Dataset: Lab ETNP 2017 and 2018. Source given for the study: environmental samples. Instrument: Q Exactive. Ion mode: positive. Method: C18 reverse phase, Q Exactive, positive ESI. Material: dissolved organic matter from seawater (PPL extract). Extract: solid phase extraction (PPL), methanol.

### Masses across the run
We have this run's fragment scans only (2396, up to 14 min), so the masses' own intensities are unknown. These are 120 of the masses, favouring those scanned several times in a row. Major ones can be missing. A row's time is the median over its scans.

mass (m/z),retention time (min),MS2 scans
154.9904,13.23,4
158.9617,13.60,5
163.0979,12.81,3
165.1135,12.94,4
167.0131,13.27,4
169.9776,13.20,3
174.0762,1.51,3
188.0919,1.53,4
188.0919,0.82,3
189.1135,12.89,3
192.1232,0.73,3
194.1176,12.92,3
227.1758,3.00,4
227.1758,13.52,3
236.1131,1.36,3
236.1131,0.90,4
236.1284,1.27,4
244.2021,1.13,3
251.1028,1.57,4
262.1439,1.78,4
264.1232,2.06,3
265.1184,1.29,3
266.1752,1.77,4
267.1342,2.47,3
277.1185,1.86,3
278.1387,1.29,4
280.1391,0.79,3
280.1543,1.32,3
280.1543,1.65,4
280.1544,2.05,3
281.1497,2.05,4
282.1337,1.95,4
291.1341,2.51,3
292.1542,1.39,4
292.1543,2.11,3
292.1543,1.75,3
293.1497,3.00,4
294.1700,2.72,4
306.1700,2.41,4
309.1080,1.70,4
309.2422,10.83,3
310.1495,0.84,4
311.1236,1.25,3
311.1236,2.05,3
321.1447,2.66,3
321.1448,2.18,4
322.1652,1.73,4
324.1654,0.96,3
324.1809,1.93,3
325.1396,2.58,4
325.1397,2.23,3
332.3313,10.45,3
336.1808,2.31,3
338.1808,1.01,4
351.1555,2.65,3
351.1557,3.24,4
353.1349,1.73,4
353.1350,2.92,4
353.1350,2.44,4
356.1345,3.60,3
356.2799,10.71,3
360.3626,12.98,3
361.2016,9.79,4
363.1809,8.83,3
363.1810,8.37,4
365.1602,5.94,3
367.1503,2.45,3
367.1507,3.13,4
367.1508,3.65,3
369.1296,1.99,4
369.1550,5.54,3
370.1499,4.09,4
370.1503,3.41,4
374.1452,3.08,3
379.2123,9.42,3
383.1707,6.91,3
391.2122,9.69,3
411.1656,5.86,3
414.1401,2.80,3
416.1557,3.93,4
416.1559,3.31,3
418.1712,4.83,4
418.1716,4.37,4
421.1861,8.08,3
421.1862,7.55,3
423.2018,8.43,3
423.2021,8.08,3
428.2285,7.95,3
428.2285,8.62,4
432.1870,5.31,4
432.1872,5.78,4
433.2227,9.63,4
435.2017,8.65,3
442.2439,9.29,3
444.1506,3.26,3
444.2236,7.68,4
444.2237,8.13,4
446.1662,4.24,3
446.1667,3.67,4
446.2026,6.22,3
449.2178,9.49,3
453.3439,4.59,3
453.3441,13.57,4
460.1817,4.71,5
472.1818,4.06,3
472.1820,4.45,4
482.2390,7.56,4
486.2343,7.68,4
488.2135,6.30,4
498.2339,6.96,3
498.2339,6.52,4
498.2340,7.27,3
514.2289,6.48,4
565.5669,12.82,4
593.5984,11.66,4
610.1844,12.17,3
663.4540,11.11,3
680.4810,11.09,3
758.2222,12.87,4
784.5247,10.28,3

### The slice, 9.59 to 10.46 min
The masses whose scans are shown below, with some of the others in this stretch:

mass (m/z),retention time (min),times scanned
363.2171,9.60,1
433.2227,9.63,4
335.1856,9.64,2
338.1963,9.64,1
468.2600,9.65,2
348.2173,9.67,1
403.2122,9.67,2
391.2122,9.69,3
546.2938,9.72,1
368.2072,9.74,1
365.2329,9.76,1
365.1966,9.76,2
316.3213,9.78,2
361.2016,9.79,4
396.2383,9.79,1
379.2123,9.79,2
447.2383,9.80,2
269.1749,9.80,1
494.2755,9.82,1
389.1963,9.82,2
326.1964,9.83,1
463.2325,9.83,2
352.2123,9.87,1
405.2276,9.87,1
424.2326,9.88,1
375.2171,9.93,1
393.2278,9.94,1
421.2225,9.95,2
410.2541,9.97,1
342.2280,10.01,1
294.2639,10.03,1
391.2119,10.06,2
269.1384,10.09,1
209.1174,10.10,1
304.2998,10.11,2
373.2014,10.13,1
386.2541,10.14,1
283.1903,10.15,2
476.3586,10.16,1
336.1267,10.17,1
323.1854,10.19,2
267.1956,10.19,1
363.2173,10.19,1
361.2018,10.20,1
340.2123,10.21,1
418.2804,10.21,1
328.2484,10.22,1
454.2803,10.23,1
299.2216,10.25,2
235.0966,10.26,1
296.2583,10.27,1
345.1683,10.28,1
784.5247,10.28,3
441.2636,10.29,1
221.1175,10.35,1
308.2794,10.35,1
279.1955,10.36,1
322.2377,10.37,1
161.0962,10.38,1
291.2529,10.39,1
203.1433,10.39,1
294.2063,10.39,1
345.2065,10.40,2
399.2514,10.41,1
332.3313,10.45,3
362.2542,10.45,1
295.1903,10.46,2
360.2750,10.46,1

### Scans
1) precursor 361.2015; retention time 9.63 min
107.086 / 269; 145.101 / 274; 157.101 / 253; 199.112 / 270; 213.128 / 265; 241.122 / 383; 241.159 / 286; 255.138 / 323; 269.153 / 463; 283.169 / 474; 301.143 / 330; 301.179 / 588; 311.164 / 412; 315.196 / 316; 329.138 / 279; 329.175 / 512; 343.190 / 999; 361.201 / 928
Ion formula C21H29O5+; adduct and structure open.
Annotated peaks: 107.086 C8H11+; 145.101 C11H13+; 157.101 C12H13+; 199.112 C14H15O+; 213.128 C15H17O+; 241.122 C16H17O2+; 241.159 C17H21O+; 255.138 C17H19O2+; 269.153 C18H21O2+ (C3H8O3 lost); 283.169 C19H23O2+ (C2H6O3 lost); 301.143 C18H21O4+ (C3H8O lost); 301.179 C19H25O3+ (C2H4O2 lost); 311.164 C20H23O3+; 315.196 C20H27O3+ (CH2O2 lost); 329.175 C20H25O4+ (CH4O lost); 343.190 C21H27O4+ (H2O lost); 361.201 precursor

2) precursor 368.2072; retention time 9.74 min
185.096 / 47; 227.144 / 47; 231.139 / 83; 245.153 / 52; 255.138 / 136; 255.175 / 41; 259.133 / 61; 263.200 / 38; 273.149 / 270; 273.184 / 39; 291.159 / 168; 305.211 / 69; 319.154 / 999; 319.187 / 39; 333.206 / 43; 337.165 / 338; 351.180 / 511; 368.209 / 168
C19H30NO6+; most likely C19H26O6 as [M+NH4]+. No structure assigned.
Annotated peaks: 185.096 C13H13O+; 227.144 C16H19O+; 231.139 C15H19O2+; 245.153 C16H21O2+; 255.138 C17H19O2+; 255.175 C18H23O+; 259.133 C16H19O3+; 273.149 C17H21O3+; 291.159 C17H23O4+ (C2H7NO2 lost); 319.154 C18H23O5+; 337.165 C18H25O6+ (CH5N lost); 351.180 C19H27O6+ (NH3 lost); 368.209 precursor

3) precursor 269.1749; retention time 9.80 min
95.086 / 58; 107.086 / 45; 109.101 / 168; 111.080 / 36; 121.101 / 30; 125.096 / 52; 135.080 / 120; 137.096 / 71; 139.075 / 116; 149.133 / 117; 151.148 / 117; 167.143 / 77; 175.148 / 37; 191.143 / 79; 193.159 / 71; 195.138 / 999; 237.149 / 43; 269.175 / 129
C15H25O4+; most likely C15H24O4 as [M+H]+. No structure assigned.
Annotated peaks: 95.086 C7H11+; 107.086 C8H11+; 109.101 C8H13+; 125.096 C8H13O+; 135.080 C9H11O+; 137.096 C9H13O+; 139.075 C8H11O2+; 149.133 C11H17+; 151.148 C11H19+; 167.143 C11H19O+; 191.143 C13H19O+ (C2H6O3 lost); 193.159 C13H21O+ (C2H4O3 lost); 195.138 C12H19O2+ (C3H6O2 lost); 237.149 C14H21O3+ (CH4O lost); 269.175 precursor

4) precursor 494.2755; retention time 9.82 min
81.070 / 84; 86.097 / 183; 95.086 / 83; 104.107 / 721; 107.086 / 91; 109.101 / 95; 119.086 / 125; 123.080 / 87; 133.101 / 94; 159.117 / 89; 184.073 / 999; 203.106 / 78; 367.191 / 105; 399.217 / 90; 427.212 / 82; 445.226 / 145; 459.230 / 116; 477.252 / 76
Tentative formulas, best first: C26H40NO8+ 0.72. If C26H40NO8+: assigned product ions: 427.212 C25H31O6+, 399.217 C24H31O5+, 367.191 C23H27O4+, 203.106 C13H15O2+, 159.117 C12H15+, 133.101 C10H13+, 123.080 C8H11O+, 119.086 C9H11+, 109.101 C8H13+, 107.086 C8H11+, 95.086 C7H11+, 81.070 C6H9+.

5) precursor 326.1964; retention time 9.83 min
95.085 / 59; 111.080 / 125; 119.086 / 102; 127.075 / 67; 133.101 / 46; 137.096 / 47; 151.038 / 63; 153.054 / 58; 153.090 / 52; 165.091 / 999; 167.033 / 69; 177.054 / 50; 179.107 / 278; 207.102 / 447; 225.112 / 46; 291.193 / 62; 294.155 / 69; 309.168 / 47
Ion formula C17H28NO5+; adduct and structure open.
Annotated peaks: 95.085 C7H11+; 111.080 C7H11O+; 119.086 C9H11+; 127.075 C7H11O2+; 133.101 C10H13+; 137.096 C9H13O+; 151.038 C8H7O3+; 153.054 C8H9O3+; 153.090 C9H13O2+; 165.091 C10H13O2+; 167.033 C8H7O4+; 177.054 C10H9O3+; 179.107 C11H15O2+; 207.102 C12H15O3+; 225.112 C12H17O4+

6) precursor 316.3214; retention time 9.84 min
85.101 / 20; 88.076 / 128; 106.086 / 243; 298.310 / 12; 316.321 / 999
Ion formula C19H42NO2+; adduct and structure open.
Annotated peaks: 85.101 C6H13+; 298.310 C19H40NO+ (H2O lost); 316.321 precursor

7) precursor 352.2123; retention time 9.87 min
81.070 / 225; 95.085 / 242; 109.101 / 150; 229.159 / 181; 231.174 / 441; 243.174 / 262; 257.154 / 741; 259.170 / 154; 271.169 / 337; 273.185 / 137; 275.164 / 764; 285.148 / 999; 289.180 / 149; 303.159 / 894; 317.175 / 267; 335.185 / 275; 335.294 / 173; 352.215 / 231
Ion formula C19H30NO5+; adduct and structure open.
Annotated peaks: 81.070 C6H9+; 95.085 C7H11+; 109.101 C8H13+; 229.159 C16H21O+; 231.174 C16H23O+; 243.174 C17H23O+; 257.154 C17H21O2+; 259.170 C17H23O2+ (C2H7NO3 lost); 271.169 C18H23O2+; 273.185 C18H25O2+ (CH5NO3 lost); 275.164 C17H23O3+ (C2H7NO2 lost); 285.148 C18H21O3+; 289.180 C18H25O3+ (CH5NO2 lost); 303.159 C18H23O4+; 317.175 C19H25O4+ (H2O + NH3 lost); 335.185 C19H27O5+ (NH3 lost); 352.215 precursor

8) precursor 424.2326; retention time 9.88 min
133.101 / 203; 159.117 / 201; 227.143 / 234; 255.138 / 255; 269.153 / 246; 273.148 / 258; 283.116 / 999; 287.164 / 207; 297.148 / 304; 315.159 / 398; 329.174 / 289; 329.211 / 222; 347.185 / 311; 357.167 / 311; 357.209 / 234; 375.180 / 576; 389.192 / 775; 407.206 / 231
C22H34NO7+; most likely C22H30O7 as [M+NH4]+. No structure assigned.
Annotated peaks: 133.101 C10H13+; 159.117 C12H15+; 227.143 C16H19O+; 273.148 C17H21O3+; 283.116 C14H19O6+; 287.164 C18H23O3+; 297.148 C19H21O3+; 315.159 C19H23O4+; 329.174 C20H25O4+; 329.211 C21H29O3+ (CH5NO4 lost); 347.185 C20H27O5+ (C2H7NO2 lost); 375.180 C21H27O6+; 407.206 C22H31O7+ (NH3 lost)

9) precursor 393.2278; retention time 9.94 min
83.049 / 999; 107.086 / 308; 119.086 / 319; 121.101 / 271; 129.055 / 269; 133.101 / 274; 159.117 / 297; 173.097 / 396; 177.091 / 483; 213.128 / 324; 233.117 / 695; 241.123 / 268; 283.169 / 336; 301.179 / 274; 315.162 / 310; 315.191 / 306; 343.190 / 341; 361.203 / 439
C22H33O6+; most likely C22H32O6 as [M+H]+. No structure assigned.
Annotated peaks: 83.049 C5H7O+; 107.086 C8H11+; 119.086 C9H11+; 121.101 C9H13+; 129.055 C6H9O3+; 133.101 C10H13+; 159.117 C12H15+; 173.097 C12H13O+; 177.091 C11H13O2+; 213.128 C15H17O+; 233.117 C14H17O3+; 283.169 C19H23O2+; 301.179 C19H25O3+ (C3H8O3 lost); 343.190 C21H27O4+

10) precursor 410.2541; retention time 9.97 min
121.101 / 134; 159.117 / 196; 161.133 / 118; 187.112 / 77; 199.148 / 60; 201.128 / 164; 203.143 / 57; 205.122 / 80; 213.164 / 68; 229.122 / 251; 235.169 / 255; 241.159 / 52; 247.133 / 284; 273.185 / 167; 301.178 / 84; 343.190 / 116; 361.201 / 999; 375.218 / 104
Elutes with scan 9, and the two masses fit one molecule, C22H32O6, as [M+H]+ there and [M+NH4]+ here. That would make the ion C22H36NO6+.
Annotated peaks: 121.101 C9H13+; 159.117 C12H15+; 161.133 C12H17+; 187.112 C13H15O+; 199.148 C15H19+; 201.128 C14H17O+; 203.143 C14H19O+; 205.122 C13H17O2+; 213.164 C16H21+; 235.169 C15H23O2+; 247.133 C15H19O3+; 273.185 C18H25O2+; 301.178 C19H25O3+; 343.190 C21H27O4+; 361.201 C21H29O5+; 375.218 C22H31O5+ (H2O + NH3 lost)

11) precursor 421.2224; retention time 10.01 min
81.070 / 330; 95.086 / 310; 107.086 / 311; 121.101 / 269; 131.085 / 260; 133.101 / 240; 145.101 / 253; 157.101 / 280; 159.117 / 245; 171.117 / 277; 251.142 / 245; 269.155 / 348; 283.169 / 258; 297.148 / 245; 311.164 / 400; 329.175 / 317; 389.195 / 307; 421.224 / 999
Ion formula C23H33O7+; adduct and structure open.
Annotated peaks: 81.070 C6H9+; 95.086 C7H11+; 107.086 C8H11+; 121.101 C9H13+; 131.085 C10H11+; 133.101 C10H13+; 145.101 C11H13+; 157.101 C12H13+; 159.117 C12H15+; 171.117 C13H15+; 269.155 C18H21O2+; 283.169 C19H23O2+; 311.164 C20H23O3+; 329.175 C20H25O4+ (C3H8O3 lost); 389.195 C22H29O6+ (CH4O lost); 421.224 precursor

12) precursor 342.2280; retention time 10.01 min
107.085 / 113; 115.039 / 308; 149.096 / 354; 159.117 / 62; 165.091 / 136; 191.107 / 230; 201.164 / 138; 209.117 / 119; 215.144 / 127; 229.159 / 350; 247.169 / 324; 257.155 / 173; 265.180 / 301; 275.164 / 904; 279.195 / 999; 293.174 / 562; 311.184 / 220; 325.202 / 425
C18H32NO5+; most likely C18H28O5 as [M+NH4]+. No structure assigned.
Annotated peaks: 107.085 C8H11+; 115.039 C5H7O3+; 149.096 C10H13O+; 159.117 C12H15+; 165.091 C10H13O2+; 201.164 C15H21+; 209.117 C12H17O3+; 215.144 C15H19O+; 229.159 C16H21O+; 247.169 C16H23O2+; 257.155 C17H21O2+; 265.180 C16H25O3+ (C2H7NO2 lost); 275.164 C17H23O3+; 279.195 C17H27O3+ (CH5NO2 lost); 293.174 C17H25O4+; 311.184 C17H27O5+ (CH5N lost); 325.202 C18H29O5+ (NH3 lost)

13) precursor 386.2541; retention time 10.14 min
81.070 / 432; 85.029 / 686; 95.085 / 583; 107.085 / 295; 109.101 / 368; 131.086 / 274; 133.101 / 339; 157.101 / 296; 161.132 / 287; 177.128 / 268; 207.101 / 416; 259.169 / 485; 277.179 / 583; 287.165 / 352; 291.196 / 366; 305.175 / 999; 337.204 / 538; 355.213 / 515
Tentative composition C20H36NO6+.
Annotated peaks: 81.070 C6H9+; 85.029 C4H5O2+; 95.085 C7H11+; 107.085 C8H11+; 109.101 C8H13+; 131.086 C10H11+; 133.101 C10H13+; 157.101 C12H13+; 161.132 C12H17+; 177.128 C12H17O+; 207.101 C12H15O3+; 259.169 C17H23O2+; 277.179 C17H25O3+; 287.165 C18H23O3+; 291.196 C18H27O3+; 305.175 C18H25O4+; 355.213 C19H31O6+ (CH5N lost)

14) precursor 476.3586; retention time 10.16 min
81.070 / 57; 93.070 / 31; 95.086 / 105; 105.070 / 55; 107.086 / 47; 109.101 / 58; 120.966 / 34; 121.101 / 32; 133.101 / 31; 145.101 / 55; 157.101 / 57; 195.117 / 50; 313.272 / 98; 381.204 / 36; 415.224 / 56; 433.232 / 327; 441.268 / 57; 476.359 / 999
Tentative composition C25H50NO7+. This scan alone may not settle the call.
Annotated peaks: 81.070 C6H9+; 93.070 C7H9+; 95.086 C7H11+; 105.070 C8H9+; 107.086 C8H11+; 109.101 C8H13+; 121.101 C9H13+; 133.101 C10H13+; 145.101 C11H13+; 157.101 C12H13+; 195.117 C15H15+; 313.272 C19H37O3+; 476.359 precursor

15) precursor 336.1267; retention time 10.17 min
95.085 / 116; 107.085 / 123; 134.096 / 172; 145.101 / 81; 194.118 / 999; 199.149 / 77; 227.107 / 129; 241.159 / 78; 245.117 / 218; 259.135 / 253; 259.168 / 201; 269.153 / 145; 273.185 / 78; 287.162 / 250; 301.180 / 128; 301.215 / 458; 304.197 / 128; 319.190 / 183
Small ions: 145.101 C11H13+, 134.096 C9H12N+, 107.085 C8H11+, 95.085 C7H11+.

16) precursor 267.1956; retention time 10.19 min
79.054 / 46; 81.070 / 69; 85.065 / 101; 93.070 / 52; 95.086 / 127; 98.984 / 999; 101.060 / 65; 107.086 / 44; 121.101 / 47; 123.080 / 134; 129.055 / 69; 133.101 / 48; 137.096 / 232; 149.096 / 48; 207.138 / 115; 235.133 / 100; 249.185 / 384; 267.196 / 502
C16H27O3+; most likely C16H26O3 as [M+H]+. No structure assigned.
Annotated peaks: 79.054 C6H7+; 81.070 C6H9+; 85.065 C5H9O+; 93.070 C7H9+; 95.086 C7H11+; 101.060 C5H9O2+; 107.086 C8H11+; 121.101 C9H13+; 123.080 C8H11O+; 129.055 C6H9O3+; 133.101 C10H13+; 137.096 C9H13O+; 149.096 C10H13O+; 207.138 C13H19O2+ (C3H8O lost); 249.185 C16H25O2+ (H2O lost); 267.196 precursor

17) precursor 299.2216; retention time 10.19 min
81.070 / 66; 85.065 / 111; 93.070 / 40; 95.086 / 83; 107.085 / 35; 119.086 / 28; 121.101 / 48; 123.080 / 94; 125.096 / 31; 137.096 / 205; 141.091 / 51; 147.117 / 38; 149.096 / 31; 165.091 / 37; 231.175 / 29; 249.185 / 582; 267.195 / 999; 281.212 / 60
C17H31O4+; most likely C17H30O4 as [M+H]+. No structure assigned.
Annotated peaks: 81.070 C6H9+; 85.065 C5H9O+; 95.086 C7H11+; 121.101 C9H13+; 123.080 C8H11O+; 137.096 C9H13O+; 141.091 C8H13O2+; 249.185 C16H25O2+; 267.195 C16H27O3+ (CH4O lost); 281.212 C17H29O3+ (H2O lost)

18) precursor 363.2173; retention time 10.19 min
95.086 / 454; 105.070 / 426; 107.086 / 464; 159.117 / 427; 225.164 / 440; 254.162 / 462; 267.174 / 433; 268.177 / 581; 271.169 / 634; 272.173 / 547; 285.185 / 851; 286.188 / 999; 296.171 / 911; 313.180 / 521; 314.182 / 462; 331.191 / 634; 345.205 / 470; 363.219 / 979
Tentative composition C21H31O5+.
Annotated peaks: 95.086 C7H11+; 105.070 C8H9+; 107.086 C8H11+; 159.117 C12H15+; 225.164 C17H21+; 267.174 C19H23O+; 271.169 C18H23O2+ (C3H8O3 lost); 285.185 C19H25O2+ (C2H6O3 lost); 313.180 C20H25O3+; 331.191 C20H27O4+ (CH4O lost); 345.205 C21H29O4+ (H2O lost); 363.219 precursor

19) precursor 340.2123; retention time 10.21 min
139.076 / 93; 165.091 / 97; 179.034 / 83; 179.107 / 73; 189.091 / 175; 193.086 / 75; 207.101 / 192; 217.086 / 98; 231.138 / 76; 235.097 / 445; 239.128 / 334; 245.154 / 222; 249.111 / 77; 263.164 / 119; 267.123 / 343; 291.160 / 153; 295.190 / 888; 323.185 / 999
C18H30NO5+; most likely C18H26O5 as [M+NH4]+. No structure assigned.
Annotated peaks: 139.076 C8H11O2+; 165.091 C10H13O2+; 179.034 C9H7O4+; 179.107 C11H15O2+; 193.086 C11H13O3+; 207.101 C12H15O3+; 231.138 C15H19O2+; 239.128 C13H19O4+; 245.154 C16H21O2+; 263.164 C16H23O3+ (C2H7NO2 lost); 267.123 C14H19O5+ (C4H11N lost); 291.160 C17H23O4+; 295.190 C17H27O4+ (CH3NO lost); 323.185 C18H27O5+ (NH3 lost)

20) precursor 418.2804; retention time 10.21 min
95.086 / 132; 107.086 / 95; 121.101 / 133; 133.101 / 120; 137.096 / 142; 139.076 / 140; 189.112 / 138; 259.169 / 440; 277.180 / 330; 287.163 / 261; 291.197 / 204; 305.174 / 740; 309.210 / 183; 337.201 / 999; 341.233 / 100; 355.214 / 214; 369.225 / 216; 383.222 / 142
C21H40NO7+; most likely C21H36O7 as [M+NH4]+. No structure assigned.
Annotated peaks: 95.086 C7H11+; 107.086 C8H11+; 121.101 C9H13+; 133.101 C10H13+; 137.096 C9H13O+; 139.076 C8H11O2+; 189.112 C9H17O4+; 287.163 C18H23O3+; 291.197 C18H27O3+; 305.174 C18H25O4+; 337.201 C19H29O5+; 341.233 C19H33O5+ (C2H7NO2 lost)

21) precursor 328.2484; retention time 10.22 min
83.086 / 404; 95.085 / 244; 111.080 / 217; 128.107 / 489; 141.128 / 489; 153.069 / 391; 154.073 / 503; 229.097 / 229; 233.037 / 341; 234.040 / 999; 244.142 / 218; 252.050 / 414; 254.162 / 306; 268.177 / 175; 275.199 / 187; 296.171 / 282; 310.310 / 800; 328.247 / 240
Tentative composition C18H34NO4+.

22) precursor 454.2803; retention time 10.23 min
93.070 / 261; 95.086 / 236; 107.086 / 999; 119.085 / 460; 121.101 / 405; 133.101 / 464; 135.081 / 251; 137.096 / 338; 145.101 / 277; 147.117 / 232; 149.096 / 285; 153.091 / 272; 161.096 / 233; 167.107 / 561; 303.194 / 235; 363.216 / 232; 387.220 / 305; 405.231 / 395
C24H40NO7+; most likely C24H36O7 as [M+NH4]+. No structure assigned.
Annotated peaks: 93.070 C7H9+; 95.086 C7H11+; 107.086 C8H11+; 119.085 C9H11+; 121.101 C9H13+; 133.101 C10H13+; 135.081 C9H11O+; 137.096 C9H13O+; 145.101 C11H13+; 147.117 C11H15+; 149.096 C10H13O+; 153.091 C9H13O2+; 161.096 C11H13O+; 167.107 C10H15O2+; 303.194 C19H27O3+; 363.216 C21H31O5+ (C3H9NO2 lost)

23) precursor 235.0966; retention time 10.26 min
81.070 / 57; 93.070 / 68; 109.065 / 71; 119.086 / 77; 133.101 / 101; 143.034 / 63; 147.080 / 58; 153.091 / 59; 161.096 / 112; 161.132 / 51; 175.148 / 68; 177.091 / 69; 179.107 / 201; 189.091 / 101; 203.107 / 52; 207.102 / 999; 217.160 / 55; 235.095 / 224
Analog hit: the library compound | CC1=C2C3OC(=O)C(C)(O)C3CCC2(C)CCC1=O | [M+H]+ | delta -30.0470 | -C2H6. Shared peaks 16, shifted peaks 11. That gives C13H14O4 ([M+H]+). The formula is firmer than the structure.
Annotated peaks: 81.070 C6H9+; 93.070 C7H9+; 119.086 C9H11+; 133.101 C10H13+; 147.080 C10H11O+ (C3H4O3 lost); 153.091 C9H13O2+ (C4H2O2 lost); 161.096 C11H13O+ (C2H2O3 lost); 179.107 C11H15O2+ (C2O2 lost); 189.091 C12H13O2+ (CH2O2 lost); 207.102 C12H15O3+ (CO lost); 235.095 precursor

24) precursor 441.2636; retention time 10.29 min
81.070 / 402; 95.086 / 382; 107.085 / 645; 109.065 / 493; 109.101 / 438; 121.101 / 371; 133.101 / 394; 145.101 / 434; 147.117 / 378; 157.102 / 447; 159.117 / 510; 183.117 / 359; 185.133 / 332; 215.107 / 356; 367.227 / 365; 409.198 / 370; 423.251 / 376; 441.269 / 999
Tentative composition C27H37O5+.
Annotated peaks: 81.070 C6H9+; 95.086 C7H11+; 107.085 C8H11+; 109.065 C7H9O+; 109.101 C8H13+; 121.101 C9H13+; 133.101 C10H13+; 145.101 C11H13+; 147.117 C11H15+; 157.102 C12H13+; 159.117 C12H15+; 183.117 C14H15+; 185.133 C14H17+; 215.107 C14H15O2+; 367.227 C24H31O3+ (C3H6O2 lost); 423.251 C27H35O4+ (H2O lost)

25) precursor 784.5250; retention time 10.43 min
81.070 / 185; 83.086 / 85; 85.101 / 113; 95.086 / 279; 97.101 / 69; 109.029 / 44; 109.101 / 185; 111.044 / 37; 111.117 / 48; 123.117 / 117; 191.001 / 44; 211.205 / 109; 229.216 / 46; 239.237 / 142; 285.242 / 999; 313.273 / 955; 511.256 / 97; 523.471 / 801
[M+NH4]+ of SQDG 14:0_16:0, C39H74O12S (rule-based lipid annotation).
Annotated peaks: 81.070 C6H9+; 83.086 C6H11+; 85.101 C6H13+; 95.086 C7H11+; 97.101 C7H13+; 109.029 C6H5O2+; 109.101 C8H13+; 111.117 C8H15+; 123.117 C9H15+; 191.001 C6H7O5S+; 211.205 C14H27O+; 229.216 C14H29O2+; 239.237 C16H31O+; 285.242 C17H33O3+; 313.273 C19H37O3+; 511.256 C23H43O10S+; 523.471 C33H63O4+

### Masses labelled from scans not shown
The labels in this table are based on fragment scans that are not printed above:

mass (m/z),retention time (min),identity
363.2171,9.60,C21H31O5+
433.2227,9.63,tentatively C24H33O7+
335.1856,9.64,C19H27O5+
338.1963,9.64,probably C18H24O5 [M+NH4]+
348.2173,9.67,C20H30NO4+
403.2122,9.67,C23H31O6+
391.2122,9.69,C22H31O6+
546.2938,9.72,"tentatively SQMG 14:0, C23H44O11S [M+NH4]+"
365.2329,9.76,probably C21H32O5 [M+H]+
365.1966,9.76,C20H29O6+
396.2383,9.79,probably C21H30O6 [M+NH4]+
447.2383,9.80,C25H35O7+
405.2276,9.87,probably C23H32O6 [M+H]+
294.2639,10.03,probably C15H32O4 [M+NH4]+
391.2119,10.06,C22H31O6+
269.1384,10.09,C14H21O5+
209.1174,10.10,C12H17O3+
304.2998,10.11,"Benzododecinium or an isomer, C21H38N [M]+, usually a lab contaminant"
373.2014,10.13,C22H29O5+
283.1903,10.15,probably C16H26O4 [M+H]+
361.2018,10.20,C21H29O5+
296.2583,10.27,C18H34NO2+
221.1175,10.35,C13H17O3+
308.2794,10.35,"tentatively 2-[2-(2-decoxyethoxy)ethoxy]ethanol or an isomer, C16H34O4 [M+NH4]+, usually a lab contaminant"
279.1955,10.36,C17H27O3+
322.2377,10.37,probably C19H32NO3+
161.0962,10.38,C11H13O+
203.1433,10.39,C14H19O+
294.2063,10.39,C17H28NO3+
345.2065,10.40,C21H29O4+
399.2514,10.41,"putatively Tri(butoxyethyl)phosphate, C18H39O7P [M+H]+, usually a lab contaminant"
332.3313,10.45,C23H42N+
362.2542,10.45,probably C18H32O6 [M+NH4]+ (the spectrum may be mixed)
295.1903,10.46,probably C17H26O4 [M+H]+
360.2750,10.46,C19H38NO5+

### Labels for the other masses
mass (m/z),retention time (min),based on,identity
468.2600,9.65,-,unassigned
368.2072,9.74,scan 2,probably C19H26O6 [M+NH4]+
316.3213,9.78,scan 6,C19H42NO2+
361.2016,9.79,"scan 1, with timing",probably [M+H-H2O]+ of the molecule that gives 396.2383 (C21H30O6)
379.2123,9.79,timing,probably [M+H]+ of the molecule that gives 396.2383 (C21H30O6)
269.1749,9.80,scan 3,probably C15H24O4 [M+H]+
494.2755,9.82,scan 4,unassigned
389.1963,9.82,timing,probably [M+H-H2O]+ of the molecule that gives 424.2326 (C22H30O7)
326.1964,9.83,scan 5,C17H28NO5+
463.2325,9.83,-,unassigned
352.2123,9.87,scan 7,C19H30NO5+
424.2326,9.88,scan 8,probably C22H30O7 [M+NH4]+
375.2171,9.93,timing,probably [M+H-H2O]+ of the molecule that gives 393.2278 (C22H32O6)
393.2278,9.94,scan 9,probably C22H32O6 [M+H]+
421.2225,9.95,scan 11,C23H33O7+
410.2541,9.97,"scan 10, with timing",probably [M+NH4]+ of the molecule that gives 393.2278 (C22H32O6)
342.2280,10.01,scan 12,probably C18H28O5 [M+NH4]+
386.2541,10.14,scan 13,tentatively C20H36NO6+
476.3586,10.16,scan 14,tentatively C25H50NO7+
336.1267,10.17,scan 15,unassigned
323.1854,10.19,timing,probably [M+H]+ of the molecule that gives 340.2123 (C18H26O5)
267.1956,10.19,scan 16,probably C16H26O3 [M+H]+
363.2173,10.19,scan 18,tentatively C21H31O5+
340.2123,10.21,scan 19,probably C18H26O5 [M+NH4]+
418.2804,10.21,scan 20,probably C21H36O7 [M+NH4]+
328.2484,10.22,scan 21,tentatively C18H34NO4+
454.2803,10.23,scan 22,probably C24H36O7 [M+NH4]+
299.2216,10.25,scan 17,probably C17H30O4 [M+H]+
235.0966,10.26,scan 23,probably C13H14O4 [M+H]+
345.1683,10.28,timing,probably [M+Na]+ of the molecule that gives 340.2123 (C18H26O5)
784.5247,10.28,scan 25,"SQDG 14:0_16:0, C39H74O12S [M+NH4]+"
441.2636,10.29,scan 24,tentatively C27H37O5+
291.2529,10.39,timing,"probably [M+H]+ of the molecule that gives 308.2794 (tentatively 2-[2-(2-decoxyethoxy)ethoxy]ethanol or an isomer), usually a lab contaminant"

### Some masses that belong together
- At 9.79 min, 3 masses probably come from one molecule, C21H30O6: 396.2383 [M+NH4]+, 379.2123 [M+H]+ and 361.2016 [M+H-H2O]+.
- At 9.88 min, 2 masses probably come from one molecule, C22H30O7: 424.2326 [M+NH4]+ and 389.1963 [M+H-H2O]+.
- At 9.94 min, 3 masses probably come from one molecule, C22H32O6: 393.2278 [M+H]+, 410.2541 [M+NH4]+ and 375.2171 [M+H-H2O]+.
- At 10.21 min, 3 masses probably come from one molecule, C18H26O5: 340.2123 [M+NH4]+, 323.1854 [M+H]+ and 345.1683 [M+Na]+.
- At 10.35 min, 2 masses probably come from one molecule, tentatively 2-[2-(2-decoxyethoxy)ethoxy]ethanol or an isomer (C16H34O4), usually a lab contaminant: 308.2794 [M+NH4]+ and 291.2529 [M+H]+.